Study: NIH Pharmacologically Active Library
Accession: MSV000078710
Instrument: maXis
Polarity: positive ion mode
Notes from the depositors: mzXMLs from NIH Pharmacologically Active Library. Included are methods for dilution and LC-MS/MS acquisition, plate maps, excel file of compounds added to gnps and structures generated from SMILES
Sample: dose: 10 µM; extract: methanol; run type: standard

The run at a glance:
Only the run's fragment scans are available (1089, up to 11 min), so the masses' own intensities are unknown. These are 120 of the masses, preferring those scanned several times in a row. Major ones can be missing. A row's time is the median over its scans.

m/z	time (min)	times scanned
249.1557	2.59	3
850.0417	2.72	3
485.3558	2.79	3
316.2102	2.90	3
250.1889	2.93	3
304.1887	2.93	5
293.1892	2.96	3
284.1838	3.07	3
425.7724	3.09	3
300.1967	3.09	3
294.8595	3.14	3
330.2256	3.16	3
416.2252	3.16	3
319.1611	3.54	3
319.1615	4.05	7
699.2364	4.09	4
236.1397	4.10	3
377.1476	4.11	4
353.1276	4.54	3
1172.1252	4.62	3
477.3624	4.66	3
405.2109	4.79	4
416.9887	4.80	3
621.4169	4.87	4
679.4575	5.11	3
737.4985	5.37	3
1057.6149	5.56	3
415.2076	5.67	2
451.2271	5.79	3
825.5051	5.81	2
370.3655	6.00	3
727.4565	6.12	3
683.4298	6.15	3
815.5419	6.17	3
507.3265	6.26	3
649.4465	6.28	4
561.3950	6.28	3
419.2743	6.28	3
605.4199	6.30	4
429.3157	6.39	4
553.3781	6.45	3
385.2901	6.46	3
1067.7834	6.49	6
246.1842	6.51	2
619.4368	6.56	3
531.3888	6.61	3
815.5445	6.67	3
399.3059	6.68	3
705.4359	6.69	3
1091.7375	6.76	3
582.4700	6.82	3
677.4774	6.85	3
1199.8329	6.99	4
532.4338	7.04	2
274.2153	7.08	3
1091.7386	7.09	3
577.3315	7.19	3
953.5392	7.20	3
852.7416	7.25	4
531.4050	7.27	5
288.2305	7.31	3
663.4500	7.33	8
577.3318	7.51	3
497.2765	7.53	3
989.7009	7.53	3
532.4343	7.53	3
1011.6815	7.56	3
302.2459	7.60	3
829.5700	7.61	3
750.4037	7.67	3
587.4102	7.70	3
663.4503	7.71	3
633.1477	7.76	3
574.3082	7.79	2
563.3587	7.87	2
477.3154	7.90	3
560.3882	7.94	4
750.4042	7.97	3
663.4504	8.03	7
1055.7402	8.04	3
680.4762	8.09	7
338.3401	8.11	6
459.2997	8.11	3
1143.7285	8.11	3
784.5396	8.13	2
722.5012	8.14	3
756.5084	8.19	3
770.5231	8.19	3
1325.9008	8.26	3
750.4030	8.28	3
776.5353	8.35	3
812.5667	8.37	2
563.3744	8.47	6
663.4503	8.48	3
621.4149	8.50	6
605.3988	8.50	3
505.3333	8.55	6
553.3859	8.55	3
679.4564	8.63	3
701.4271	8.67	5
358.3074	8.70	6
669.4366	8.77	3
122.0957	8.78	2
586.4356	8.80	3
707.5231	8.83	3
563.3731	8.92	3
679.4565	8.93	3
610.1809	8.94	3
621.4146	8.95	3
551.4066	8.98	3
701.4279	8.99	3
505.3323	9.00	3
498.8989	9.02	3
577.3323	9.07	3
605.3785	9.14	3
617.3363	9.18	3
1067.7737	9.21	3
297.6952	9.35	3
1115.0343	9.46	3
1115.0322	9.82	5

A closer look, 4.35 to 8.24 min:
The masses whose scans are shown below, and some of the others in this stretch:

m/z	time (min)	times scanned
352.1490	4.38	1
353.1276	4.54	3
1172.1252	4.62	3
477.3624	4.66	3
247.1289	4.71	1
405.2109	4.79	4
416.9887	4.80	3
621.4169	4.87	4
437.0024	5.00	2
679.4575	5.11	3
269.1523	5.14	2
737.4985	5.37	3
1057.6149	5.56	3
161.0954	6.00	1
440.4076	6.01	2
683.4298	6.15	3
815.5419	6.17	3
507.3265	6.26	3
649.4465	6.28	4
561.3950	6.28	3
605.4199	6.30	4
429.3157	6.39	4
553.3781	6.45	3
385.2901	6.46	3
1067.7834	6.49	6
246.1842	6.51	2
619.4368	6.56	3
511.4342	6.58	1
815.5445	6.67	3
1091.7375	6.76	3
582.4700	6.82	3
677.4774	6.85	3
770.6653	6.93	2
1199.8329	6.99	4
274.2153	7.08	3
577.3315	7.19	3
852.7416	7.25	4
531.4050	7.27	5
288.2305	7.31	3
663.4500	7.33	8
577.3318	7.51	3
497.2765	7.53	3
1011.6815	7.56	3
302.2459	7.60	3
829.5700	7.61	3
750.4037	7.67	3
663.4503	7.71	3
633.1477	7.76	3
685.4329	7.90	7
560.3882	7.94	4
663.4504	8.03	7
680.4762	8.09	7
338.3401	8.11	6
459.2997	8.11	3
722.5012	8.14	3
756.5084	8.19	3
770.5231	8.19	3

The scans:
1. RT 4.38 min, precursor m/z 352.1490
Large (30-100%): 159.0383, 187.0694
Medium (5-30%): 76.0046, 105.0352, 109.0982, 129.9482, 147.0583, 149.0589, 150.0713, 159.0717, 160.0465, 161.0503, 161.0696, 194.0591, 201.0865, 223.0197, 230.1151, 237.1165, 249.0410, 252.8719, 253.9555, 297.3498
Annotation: Ion formula C19H21F3NO2+; adduct and structure open. Much of the strong signal is not assigned to this ion.

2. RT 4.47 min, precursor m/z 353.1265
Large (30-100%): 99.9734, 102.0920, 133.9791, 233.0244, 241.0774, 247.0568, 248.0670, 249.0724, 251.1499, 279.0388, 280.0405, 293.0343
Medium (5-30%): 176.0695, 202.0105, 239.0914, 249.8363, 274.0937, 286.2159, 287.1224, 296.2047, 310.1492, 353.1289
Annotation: Tentatively triflupromazine, CN(C)CCCN1c2ccccc2Sc2ccc(C(F)(F)F)cc21 (C18H19F3N2S, [M+H]+). This scan alone may not settle the call.
Annotated peaks: 176.0695 = C8H9F3N+ | 202.0105 = C11H5FNS+ | 233.0244 = C13H7F2S+ | 241.0774 = C14H13N2S+ | 248.0670 = C14H9F3N+ | 280.0405 = C14H9F3NS+ (loss of C4H11N) | 287.1224 = C18H20FS+ (loss of F2N2) | 353.1289 = C18H20F3N2S+ (precursor)
Possible structures for C18H19F3N2S [M+H]+ (probability): triflupromazine, CN(C)CCCN1c2ccccc2Sc2ccc(C(F)(F)F)cc21 0.54 | other 0.46

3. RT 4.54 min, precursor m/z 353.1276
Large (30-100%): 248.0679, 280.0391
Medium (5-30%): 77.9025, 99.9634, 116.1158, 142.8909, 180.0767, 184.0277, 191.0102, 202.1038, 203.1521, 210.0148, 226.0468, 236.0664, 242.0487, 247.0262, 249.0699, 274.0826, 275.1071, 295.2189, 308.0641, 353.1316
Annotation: Tentatively triflupromazine, CN(C)CCCN1c2ccccc2Sc2ccc(C(F)(F)F)cc21 (C18H19F3N2S, [M+H]+).
Annotated peaks: 203.1521 = C13H19N2+ | 226.0468 = C11H10F2NS+ | 236.0664 = C13H9F3N+ | 274.0826 = C16H11F3N+ | 275.1071 = C14H18F3S+ (loss of C4H2N2) | 280.0391 = C14H9F3NS+ (loss of C4H11N) | 353.1316 = C18H20F3N2S+ (precursor)
Possible structures for C18H19F3N2S [M+H]+ (probability): triflupromazine, CN(C)CCCN1c2ccccc2Sc2ccc(C(F)(F)F)cc21 0.61 | other 0.39

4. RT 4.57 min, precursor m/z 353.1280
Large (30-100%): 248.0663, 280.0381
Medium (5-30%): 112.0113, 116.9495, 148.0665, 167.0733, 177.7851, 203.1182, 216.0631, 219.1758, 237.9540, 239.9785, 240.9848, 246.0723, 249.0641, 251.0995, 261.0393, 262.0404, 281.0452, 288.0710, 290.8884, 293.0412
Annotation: Tentatively triflupromazine, CN(C)CCCN1c2ccccc2Sc2ccc(C(F)(F)F)cc21 (C18H19F3N2S, [M+H]+). Likely class: Benzothiazines.
Annotated peaks: 246.0723 = C14H13FNS+ | 248.0663 = C14H9F3N+ | 251.0995 = C13H16FN2S+ | 280.0381 = C14H9F3NS+ (loss of C4H11N)
Possible structures for C18H19F3N2S [M+H]+ (probability): triflupromazine, CN(C)CCCN1c2ccccc2Sc2ccc(C(F)(F)F)cc21 0.61 | other 0.39

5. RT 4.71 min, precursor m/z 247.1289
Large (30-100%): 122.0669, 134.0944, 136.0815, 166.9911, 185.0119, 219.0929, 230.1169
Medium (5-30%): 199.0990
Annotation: Tentative composition C13H20NaO3+. This ion alone may not settle the call. Much of the strong signal is not assigned to this ion.

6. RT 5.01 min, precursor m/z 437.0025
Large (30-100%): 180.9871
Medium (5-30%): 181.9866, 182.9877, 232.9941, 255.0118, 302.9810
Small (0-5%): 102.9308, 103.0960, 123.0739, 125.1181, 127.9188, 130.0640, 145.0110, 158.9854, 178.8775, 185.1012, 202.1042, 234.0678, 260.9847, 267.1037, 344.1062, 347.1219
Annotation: C20H15Cl3N2OS, seen as [M+H]+; assigned to Sertaconazole, Clc1ccc(C(Cn2ccnc2)OCc2csc3c(Cl)cccc23)c(Cl)c1. Likely class: Benzothiophenes.
Annotated peaks: 130.0640 = C9H8N+ | 180.9871 = C9H6ClS+ (piece *Cc1csc2c(Cl)cccc12) | 234.0678 = C13H13ClNO+
Possible structures for C20H15Cl3N2OS [M+H]+ (probability): Sertaconazole, Clc1ccc(C(Cn2ccnc2)OCc2csc3c(Cl)cccc23)c(Cl)c1 1.00 | other 0.00

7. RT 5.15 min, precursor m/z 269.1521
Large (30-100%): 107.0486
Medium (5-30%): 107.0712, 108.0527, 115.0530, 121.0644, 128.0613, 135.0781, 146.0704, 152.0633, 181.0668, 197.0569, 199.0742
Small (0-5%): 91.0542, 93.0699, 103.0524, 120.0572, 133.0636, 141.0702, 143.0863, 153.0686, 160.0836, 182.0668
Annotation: Tentatively Diethylstilbestrol, CCC(=C(CC)c1ccc(O)cc1)c1ccc(O)cc1 (C18H20O2, [M+H]+).
Annotated peaks: 91.0542 = C7H7+ | 93.0699 = C7H9+ | 103.0524 = C8H7+ | 107.0486 = C7H7O+ | 115.0530 = C9H7+ | 121.0644 = C8H9O+ | 133.0636 = C9H9O+ | 141.0702 = C11H9+ | 143.0863 = C11H11+ | 153.0686 = C12H9+ | 197.0569 = C13H9O2+ (loss of C5H12) | 199.0742 = C13H11O2+ (loss of C5H10)
Possible structures for C18H20O2 [M+H]+ (probability): Diethylstilbestrol, CCC(=C(CC)c1ccc(O)cc1)c1ccc(O)cc1 0.57 | other 0.43

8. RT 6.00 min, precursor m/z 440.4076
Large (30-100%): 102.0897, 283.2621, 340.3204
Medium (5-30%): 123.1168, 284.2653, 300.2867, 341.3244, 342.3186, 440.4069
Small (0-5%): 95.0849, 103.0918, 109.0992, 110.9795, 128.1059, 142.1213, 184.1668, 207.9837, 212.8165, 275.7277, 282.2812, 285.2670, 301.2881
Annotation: Likely formula C27H53NO3 ([M+H]+, ion C27H54NO3+).
Annotated peaks: 102.0897 = C5H12NO+ | 123.1168 = C9H15+ | 283.2621 = C18H35O2+ | 300.2867 = C18H38NO2+ | 340.3204 = C21H42NO2+ | 440.4069 = C27H54NO3+ (precursor)
Possible structures for C27H53NO3 [M+H]+ (probability): CCCCCCCCCCCCCCCC(=O)OCCN1C(C)(C)CC(O)CC1(C)C (in silico) 0.21 | other 0.79

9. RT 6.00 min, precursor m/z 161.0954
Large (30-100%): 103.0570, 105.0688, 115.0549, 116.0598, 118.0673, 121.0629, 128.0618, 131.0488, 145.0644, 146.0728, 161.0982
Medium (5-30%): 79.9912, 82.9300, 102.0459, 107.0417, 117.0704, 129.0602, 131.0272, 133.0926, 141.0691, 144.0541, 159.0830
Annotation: Ion formula C11H13O+; adduct and structure open.
Annotated peaks: 105.0688 = C8H9+ (loss of C3H4O) | 115.0549 = C9H7+ (loss of C2H6O) | 117.0704 = C9H9+ (loss of C2H4O) | 121.0629 = C8H9O+ (loss of C3H4) | 131.0488 = C9H7O+ (loss of C2H6) | 145.0644 = C10H9O+ (loss of CH4)

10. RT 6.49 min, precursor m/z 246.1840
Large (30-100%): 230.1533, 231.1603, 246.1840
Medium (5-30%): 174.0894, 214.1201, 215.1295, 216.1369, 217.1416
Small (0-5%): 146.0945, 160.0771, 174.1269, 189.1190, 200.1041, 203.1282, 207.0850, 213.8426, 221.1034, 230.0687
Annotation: Likely formula C16H23NO ([M+H]+, ion C16H24NO+).
Annotated peaks: 174.0894 = C11H12NO+ (loss of C5H12) | 216.1369 = C14H18NO+ (loss of C2H6) | 230.1533 = C15H20NO+ (loss of CH4) | 246.1840 = C16H24NO+ (precursor)
Possible structures for C16H23NO [M+H]+ (probability): 5,7-ditert-butyl-2-methyl-1,3-benzoxazole, Cc1nc2cc(C(C)(C)C)cc(C(C)(C)C)c2o1 0.33 | 6,8-ditert-butyl-2H-pyrano[2,3-c]pyridine, CC(C)(C)c1cc2c(c(C(C)(C)C)n1)OCC=C2 0.04 | other 0.63

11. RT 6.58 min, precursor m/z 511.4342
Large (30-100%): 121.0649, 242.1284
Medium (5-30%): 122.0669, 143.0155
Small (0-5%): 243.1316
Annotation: Ion formula C32H55N4O+; adduct and structure open.
Annotated peaks: 121.0649 = C8H9O+ | 242.1284 = C14H16N3O+

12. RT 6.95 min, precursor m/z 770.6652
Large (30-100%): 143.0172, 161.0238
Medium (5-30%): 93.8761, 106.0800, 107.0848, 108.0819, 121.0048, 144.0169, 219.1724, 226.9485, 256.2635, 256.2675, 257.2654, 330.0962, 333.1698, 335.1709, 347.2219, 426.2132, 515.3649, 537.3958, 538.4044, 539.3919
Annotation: Tentative composition C49H88NO5+. Much of the strong signal is not assigned to this ion.

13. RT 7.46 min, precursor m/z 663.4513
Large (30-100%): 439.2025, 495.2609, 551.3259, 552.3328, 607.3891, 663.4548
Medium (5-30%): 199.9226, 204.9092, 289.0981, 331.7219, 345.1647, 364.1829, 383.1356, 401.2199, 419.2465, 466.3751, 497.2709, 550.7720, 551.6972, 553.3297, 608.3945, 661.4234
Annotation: Ion formula C42H64O4P+; adduct and structure open.
Annotated peaks: 345.1647 = C27H21+ | 383.1356 = C22H24O4P+ | 401.2199 = C24H34O3P+ | 439.2025 = C26H32O4P+ | 495.2609 = C30H40O4P+ | 551.3259 = C34H48O4P+ | 607.3891 = C38H56O4P+ (loss of C4H8) | 663.4548 = C42H64O4P+ (precursor)
Possible structures for C42H63O4P [M+H]+ (probability): Tris(2,4-di-tert-butylphenyl)phosphate, CC(C)(C)c1ccc(OP(=O)(Oc2ccc(C(C)(C)C)cc2C(C)(C)C)Oc2ccc(C(C)(C)C)cc2C(C)(C)C)c(C(C)(C)C)c1 0.43 | tris(2,6-ditert-butylphenyl) phosphate, CC(C)(C)c1cccc(C(C)(C)C)c1OP(=O)(Oc1c(C(C)(C)C)cccc1C(C)(C)C)Oc1c(C(C)(C)C)cccc1C(C)(C)C 0.07 | tris(2,5-ditert-butylphenyl) phosphate, CC(C)(C)c1ccc(C(C)(C)C)c(OP(=O)(Oc2cc(C(C)(C)C)ccc2C(C)(C)C)Oc2cc(C(C)(C)C)ccc2C(C)(C)C)c1 0.03 | other 0.47

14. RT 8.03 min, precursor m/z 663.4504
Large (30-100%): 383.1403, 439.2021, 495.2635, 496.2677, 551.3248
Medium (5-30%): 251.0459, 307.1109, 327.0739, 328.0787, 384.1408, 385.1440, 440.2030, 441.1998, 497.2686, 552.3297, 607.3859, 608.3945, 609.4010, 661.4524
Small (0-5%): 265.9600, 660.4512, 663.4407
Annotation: Likely Tris(2,4-di-tert-butylphenyl)phosphate, CC(C)(C)c1ccc(OP(=O)(Oc2ccc(C(C)(C)C)cc2C(C)(C)C)Oc2ccc(C(C)(C)C)cc2C(C)(C)C)c(C(C)(C)C)c1 (C42H63O4P, [M+H]+).
Annotated peaks: 327.0739 = C18H16O4P+ | 383.1403 = C22H24O4P+ | 439.2021 = C26H32O4P+ | 495.2635 = C30H40O4P+ | 551.3248 = C34H48O4P+ | 607.3859 = C38H56O4P+ (loss of C4H8) | 609.4010 = C38H58O4P+ (loss of C4H6)
Possible structures for C42H63O4P [M+H]+ (probability): Tris(2,4-di-tert-butylphenyl)phosphate, CC(C)(C)c1ccc(OP(=O)(Oc2ccc(C(C)(C)C)cc2C(C)(C)C)Oc2ccc(C(C)(C)C)cc2C(C)(C)C)c(C(C)(C)C)c1 0.81 | other 0.19

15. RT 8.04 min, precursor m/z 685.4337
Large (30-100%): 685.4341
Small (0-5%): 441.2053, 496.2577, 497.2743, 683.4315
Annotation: Tentative composition C42H63NaO4P+. This ion alone may not settle the call.

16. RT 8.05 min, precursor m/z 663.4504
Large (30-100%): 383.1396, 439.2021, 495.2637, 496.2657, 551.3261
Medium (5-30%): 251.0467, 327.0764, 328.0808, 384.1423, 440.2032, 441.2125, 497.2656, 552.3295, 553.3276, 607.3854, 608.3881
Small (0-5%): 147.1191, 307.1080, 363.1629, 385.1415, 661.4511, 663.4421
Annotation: Likely Tris(2,4-di-tert-butylphenyl)phosphate, CC(C)(C)c1ccc(OP(=O)(Oc2ccc(C(C)(C)C)cc2C(C)(C)C)Oc2ccc(C(C)(C)C)cc2C(C)(C)C)c(C(C)(C)C)c1 (C42H63O4P, [M+H]+).
Annotated peaks: 383.1396 = C22H24O4P+ | 439.2021 = C26H32O4P+ | 441.2125 = C26H34O4P+ | 495.2637 = C30H40O4P+ | 551.3261 = C34H48O4P+ | 607.3854 = C38H56O4P+ (loss of C4H8)
Possible structures for C42H63O4P [M+H]+ (probability): Tris(2,4-di-tert-butylphenyl)phosphate, CC(C)(C)c1ccc(OP(=O)(Oc2ccc(C(C)(C)C)cc2C(C)(C)C)Oc2ccc(C(C)(C)C)cc2C(C)(C)C)c(C(C)(C)C)c1 0.82 | other 0.18

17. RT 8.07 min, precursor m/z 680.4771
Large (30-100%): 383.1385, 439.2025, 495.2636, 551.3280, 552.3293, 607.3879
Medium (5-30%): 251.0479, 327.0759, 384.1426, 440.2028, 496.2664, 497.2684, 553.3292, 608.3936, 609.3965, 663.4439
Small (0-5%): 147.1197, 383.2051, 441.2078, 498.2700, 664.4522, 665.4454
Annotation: Comes out with scan 14, and together they fit one molecule, C42H63O4P, as [M+H]+ there and [M+NH4]+ here. Likely Tris(2,4-di-tert-butylphenyl)phosphate, CC(C)(C)c1ccc(OP(=O)(Oc2ccc(C(C)(C)C)cc2C(C)(C)C)Oc2ccc(C(C)(C)C)cc2C(C)(C)C)c(C(C)(C)C)c1 (C42H63O4P, [M+NH4]+). Likely class: Organic phosphoric acids and derivatives.
Annotated peaks: 383.1385 = C22H24O4P+ | 439.2025 = C26H32O4P+ | 495.2636 = C30H40O4P+ | 551.3280 = C34H48O4P+ | 607.3879 = C38H56O4P+ (loss of C4H11N) | 663.4439 = C42H64O4P+ (loss of NH3) | 664.4522 = C41H63NO4P+ (loss of CH4)
Possible structures for C42H63O4P [M+NH4]+ (probability): Tris(2,4-di-tert-butylphenyl)phosphate, CC(C)(C)c1ccc(OP(=O)(Oc2ccc(C(C)(C)C)cc2C(C)(C)C)Oc2ccc(C(C)(C)C)cc2C(C)(C)C)c(C(C)(C)C)c1 0.83 | other 0.17

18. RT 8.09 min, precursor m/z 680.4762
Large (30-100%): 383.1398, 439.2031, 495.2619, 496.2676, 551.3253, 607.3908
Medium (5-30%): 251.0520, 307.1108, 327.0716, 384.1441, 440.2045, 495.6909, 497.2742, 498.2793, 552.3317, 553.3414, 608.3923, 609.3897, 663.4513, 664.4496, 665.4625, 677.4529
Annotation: Comes out with scan 14, and the two masses fit one molecule, C42H63O4P, as [M+H]+ there and [M+NH4]+ here. Likely Tris(2,4-di-tert-butylphenyl)phosphate, CC(C)(C)c1ccc(OP(=O)(Oc2ccc(C(C)(C)C)cc2C(C)(C)C)Oc2ccc(C(C)(C)C)cc2C(C)(C)C)c(C(C)(C)C)c1 (C42H63O4P, [M+NH4]+).
Annotated peaks: 383.1398 = C22H24O4P+ | 439.2031 = C26H32O4P+ | 495.2619 = C30H40O4P+ | 497.2742 = C30H42O4P+ | 498.2793 = C29H41NO4P+ | 551.3253 = C34H48O4P+ | 553.3414 = C34H50O4P+ | 607.3908 = C38H56O4P+ (loss of C4H11N) | 663.4513 = C42H64O4P+ (loss of NH3) | 664.4496 = C41H63NO4P+ (loss of CH4)
Possible structures for C42H63O4P [M+NH4]+ (probability): Tris(2,4-di-tert-butylphenyl)phosphate, CC(C)(C)c1ccc(OP(=O)(Oc2ccc(C(C)(C)C)cc2C(C)(C)C)Oc2ccc(C(C)(C)C)cc2C(C)(C)C)c(C(C)(C)C)c1 0.82 | other 0.18

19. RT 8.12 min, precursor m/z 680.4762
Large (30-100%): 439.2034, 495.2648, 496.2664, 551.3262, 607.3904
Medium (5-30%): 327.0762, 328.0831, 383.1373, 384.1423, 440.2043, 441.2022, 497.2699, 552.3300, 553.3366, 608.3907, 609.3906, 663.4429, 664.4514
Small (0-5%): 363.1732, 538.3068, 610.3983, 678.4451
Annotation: Appears at about the same time as scan 14, and together they fit one molecule, C42H63O4P, as [M+H]+ there and [M+NH4]+ here. That would make the ion C42H67NO4P+.
Annotated peaks: 383.1373 = C22H24O4P+ | 439.2034 = C26H32O4P+ | 495.2648 = C30H40O4P+ | 551.3262 = C34H48O4P+ | 553.3366 = C34H50O4P+ | 607.3904 = C38H56O4P+ (loss of C4H11N) | 608.3907 = C37H55NO4P+ (loss of C5H12) | 610.3983 = C37H57NO4P+ (loss of C5H10) | 664.4514 = C41H63NO4P+ (loss of CH4)

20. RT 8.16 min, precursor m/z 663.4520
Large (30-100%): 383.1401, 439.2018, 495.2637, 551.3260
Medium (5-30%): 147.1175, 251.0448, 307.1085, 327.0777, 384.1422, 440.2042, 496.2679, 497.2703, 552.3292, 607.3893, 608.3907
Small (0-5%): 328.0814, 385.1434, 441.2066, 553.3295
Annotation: Likely Tris(2,4-di-tert-butylphenyl)phosphate, CC(C)(C)c1ccc(OP(=O)(Oc2ccc(C(C)(C)C)cc2C(C)(C)C)Oc2ccc(C(C)(C)C)cc2C(C)(C)C)c(C(C)(C)C)c1 (C42H63O4P, [M+H]+).
Annotated peaks: 147.1175 = C11H15+ | 251.0448 = C12H12O4P+ | 383.1401 = C22H24O4P+ | 439.2018 = C26H32O4P+ | 495.2637 = C30H40O4P+ | 551.3260 = C34H48O4P+ | 607.3893 = C38H56O4P+ (loss of C4H8)
Possible structures for C42H63O4P [M+H]+ (probability): Tris(2,4-di-tert-butylphenyl)phosphate, CC(C)(C)c1ccc(OP(=O)(Oc2ccc(C(C)(C)C)cc2C(C)(C)C)Oc2ccc(C(C)(C)C)cc2C(C)(C)C)c(C(C)(C)C)c1 0.83 | other 0.17

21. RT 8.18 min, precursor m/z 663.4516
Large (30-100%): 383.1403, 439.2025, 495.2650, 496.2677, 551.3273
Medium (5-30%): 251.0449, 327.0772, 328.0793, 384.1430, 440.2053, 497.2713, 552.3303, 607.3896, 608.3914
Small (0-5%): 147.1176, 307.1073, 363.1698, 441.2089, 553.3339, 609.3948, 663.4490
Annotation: Likely Tris(2,4-di-tert-butylphenyl)phosphate, CC(C)(C)c1ccc(OP(=O)(Oc2ccc(C(C)(C)C)cc2C(C)(C)C)Oc2ccc(C(C)(C)C)cc2C(C)(C)C)c(C(C)(C)C)c1 (C42H63O4P, [M+H]+). Likely class: Organic phosphoric acids and derivatives.
Annotated peaks: 251.0449 = C12H12O4P+ | 383.1403 = C22H24O4P+ | 439.2025 = C26H32O4P+ | 495.2650 = C30H40O4P+ | 551.3273 = C34H48O4P+ | 607.3896 = C38H56O4P+ (loss of C4H8) | 663.4490 = C42H64O4P+ (precursor)
Possible structures for C42H63O4P [M+H]+ (probability): Tris(2,4-di-tert-butylphenyl)phosphate, CC(C)(C)c1ccc(OP(=O)(Oc2ccc(C(C)(C)C)cc2C(C)(C)C)Oc2ccc(C(C)(C)C)cc2C(C)(C)C)c(C(C)(C)C)c1 0.83 | other 0.17

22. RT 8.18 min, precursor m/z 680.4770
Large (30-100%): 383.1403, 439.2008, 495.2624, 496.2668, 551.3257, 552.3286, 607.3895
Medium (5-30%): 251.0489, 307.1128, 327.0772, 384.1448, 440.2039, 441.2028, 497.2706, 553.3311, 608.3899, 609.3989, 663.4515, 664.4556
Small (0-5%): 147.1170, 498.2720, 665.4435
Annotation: Comes out with scan 14, and the two masses fit one molecule, C42H63O4P, as [M+H]+ there and [M+NH4]+ here. That would make the ion C42H67NO4P+.
Annotated peaks: 147.1170 = C11H15+ | 307.1128 = C23H15O+ | 383.1403 = C22H24O4P+ | 439.2008 = C26H32O4P+ | 495.2624 = C30H40O4P+ | 551.3257 = C34H48O4P+ | 552.3286 = C33H47NO4P+ | 607.3895 = C38H56O4P+ (loss of C4H11N) | 608.3899 = C37H55NO4P+ (loss of C5H12) | 609.3989 = C38H58O4P+ (loss of C4H9N) | 663.4515 = C42H64O4P+ (loss of NH3)

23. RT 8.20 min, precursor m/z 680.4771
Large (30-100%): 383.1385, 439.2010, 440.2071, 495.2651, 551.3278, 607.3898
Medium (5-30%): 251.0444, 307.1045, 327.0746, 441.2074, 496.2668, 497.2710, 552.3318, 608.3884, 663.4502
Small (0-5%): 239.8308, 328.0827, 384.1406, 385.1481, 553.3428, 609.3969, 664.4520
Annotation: Elutes with scan 14, and together they fit one molecule, C42H63O4P, as [M+H]+ there and [M+NH4]+ here. Likely Tris(2,4-di-tert-butylphenyl)phosphate, CC(C)(C)c1ccc(OP(=O)(Oc2ccc(C(C)(C)C)cc2C(C)(C)C)Oc2ccc(C(C)(C)C)cc2C(C)(C)C)c(C(C)(C)C)c1 (C42H63O4P, [M+NH4]+).
Annotated peaks: 251.0444 = C12H12O4P+ | 327.0746 = C18H16O4P+ | 383.1385 = C22H24O4P+ | 439.2010 = C26H32O4P+ | 495.2651 = C30H40O4P+ | 551.3278 = C34H48O4P+ | 553.3428 = C34H50O4P+ | 607.3898 = C38H56O4P+ (loss of C4H11N) | 608.3884 = C37H55NO4P+ (loss of C5H12) | 663.4502 = C42H64O4P+ (loss of NH3)
Possible structures for C42H63O4P [M+NH4]+ (probability): Tris(2,4-di-tert-butylphenyl)phosphate, CC(C)(C)c1ccc(OP(=O)(Oc2ccc(C(C)(C)C)cc2C(C)(C)C)Oc2ccc(C(C)(C)C)cc2C(C)(C)C)c(C(C)(C)C)c1 0.84 | other 0.16

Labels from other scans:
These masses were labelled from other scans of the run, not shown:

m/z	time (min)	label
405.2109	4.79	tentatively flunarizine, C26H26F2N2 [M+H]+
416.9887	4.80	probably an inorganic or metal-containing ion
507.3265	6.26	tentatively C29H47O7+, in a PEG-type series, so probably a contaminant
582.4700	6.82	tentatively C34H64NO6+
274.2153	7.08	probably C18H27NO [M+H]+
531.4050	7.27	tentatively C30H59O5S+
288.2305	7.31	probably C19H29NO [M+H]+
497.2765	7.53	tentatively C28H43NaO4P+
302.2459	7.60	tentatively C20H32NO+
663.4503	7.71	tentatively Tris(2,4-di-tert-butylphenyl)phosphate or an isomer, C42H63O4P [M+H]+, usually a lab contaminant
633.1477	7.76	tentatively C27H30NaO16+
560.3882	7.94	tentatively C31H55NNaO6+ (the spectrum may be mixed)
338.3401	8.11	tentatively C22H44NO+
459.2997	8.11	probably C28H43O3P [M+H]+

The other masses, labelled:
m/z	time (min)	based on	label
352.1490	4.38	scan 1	probably C19H21F3NO2+ (the spectrum may be mixed)
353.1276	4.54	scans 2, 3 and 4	tentatively triflupromazine, C18H19F3N2S [M+H]+
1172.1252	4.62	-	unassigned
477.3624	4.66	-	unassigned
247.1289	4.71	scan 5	tentatively C13H20NaO3+ (the spectrum may be mixed)
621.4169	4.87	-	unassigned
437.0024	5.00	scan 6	Sertaconazole, C20H15Cl3N2OS [M+H]+
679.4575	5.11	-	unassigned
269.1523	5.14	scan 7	tentatively Diethylstilbestrol, C18H20O2 [M+H]+
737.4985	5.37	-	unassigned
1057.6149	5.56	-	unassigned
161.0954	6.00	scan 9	C11H13O+
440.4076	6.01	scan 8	probably C27H53NO3 [M+H]+
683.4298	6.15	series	likely an ethoxylated polymer, one of a series with steps of C2H4O
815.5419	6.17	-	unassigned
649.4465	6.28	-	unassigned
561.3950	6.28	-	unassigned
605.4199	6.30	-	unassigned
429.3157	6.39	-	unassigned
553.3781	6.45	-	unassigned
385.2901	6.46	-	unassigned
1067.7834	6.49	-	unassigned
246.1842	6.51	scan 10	probably C16H23NO [M+H]+
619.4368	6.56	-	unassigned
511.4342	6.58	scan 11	C32H55N4O+
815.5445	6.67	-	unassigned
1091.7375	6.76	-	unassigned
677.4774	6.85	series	likely an ethoxylated polymer, one of a series with steps of C2H4O
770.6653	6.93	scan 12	tentatively C49H88NO5+ (the spectrum may be mixed)
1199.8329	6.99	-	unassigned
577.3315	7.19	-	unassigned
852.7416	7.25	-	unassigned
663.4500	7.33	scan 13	C42H64O4P+
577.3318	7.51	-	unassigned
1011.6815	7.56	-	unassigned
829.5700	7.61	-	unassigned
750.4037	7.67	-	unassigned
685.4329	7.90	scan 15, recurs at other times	tentatively C42H63NaO4P+ (perhaps background, or a peak's tail)
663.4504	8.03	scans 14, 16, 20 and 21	likely Tris(2,4-di-tert-butylphenyl)phosphate, C42H63O4P [M+H]+, usually a lab contaminant
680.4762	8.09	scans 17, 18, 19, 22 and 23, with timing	probably [M+NH4]+ of the molecule that gives 663.4504 (likely Tris(2,4-di-tert-butylphenyl)phosphate), usually a lab contaminant
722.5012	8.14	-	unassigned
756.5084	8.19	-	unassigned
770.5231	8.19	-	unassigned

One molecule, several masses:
- At 8.03 min, 2 masses probably come from one molecule, likely Tris(2,4-di-tert-butylphenyl)phosphate (C42H63O4P), usually a lab contaminant: 663.4504 [M+H]+ and 680.4762 [M+NH4]+.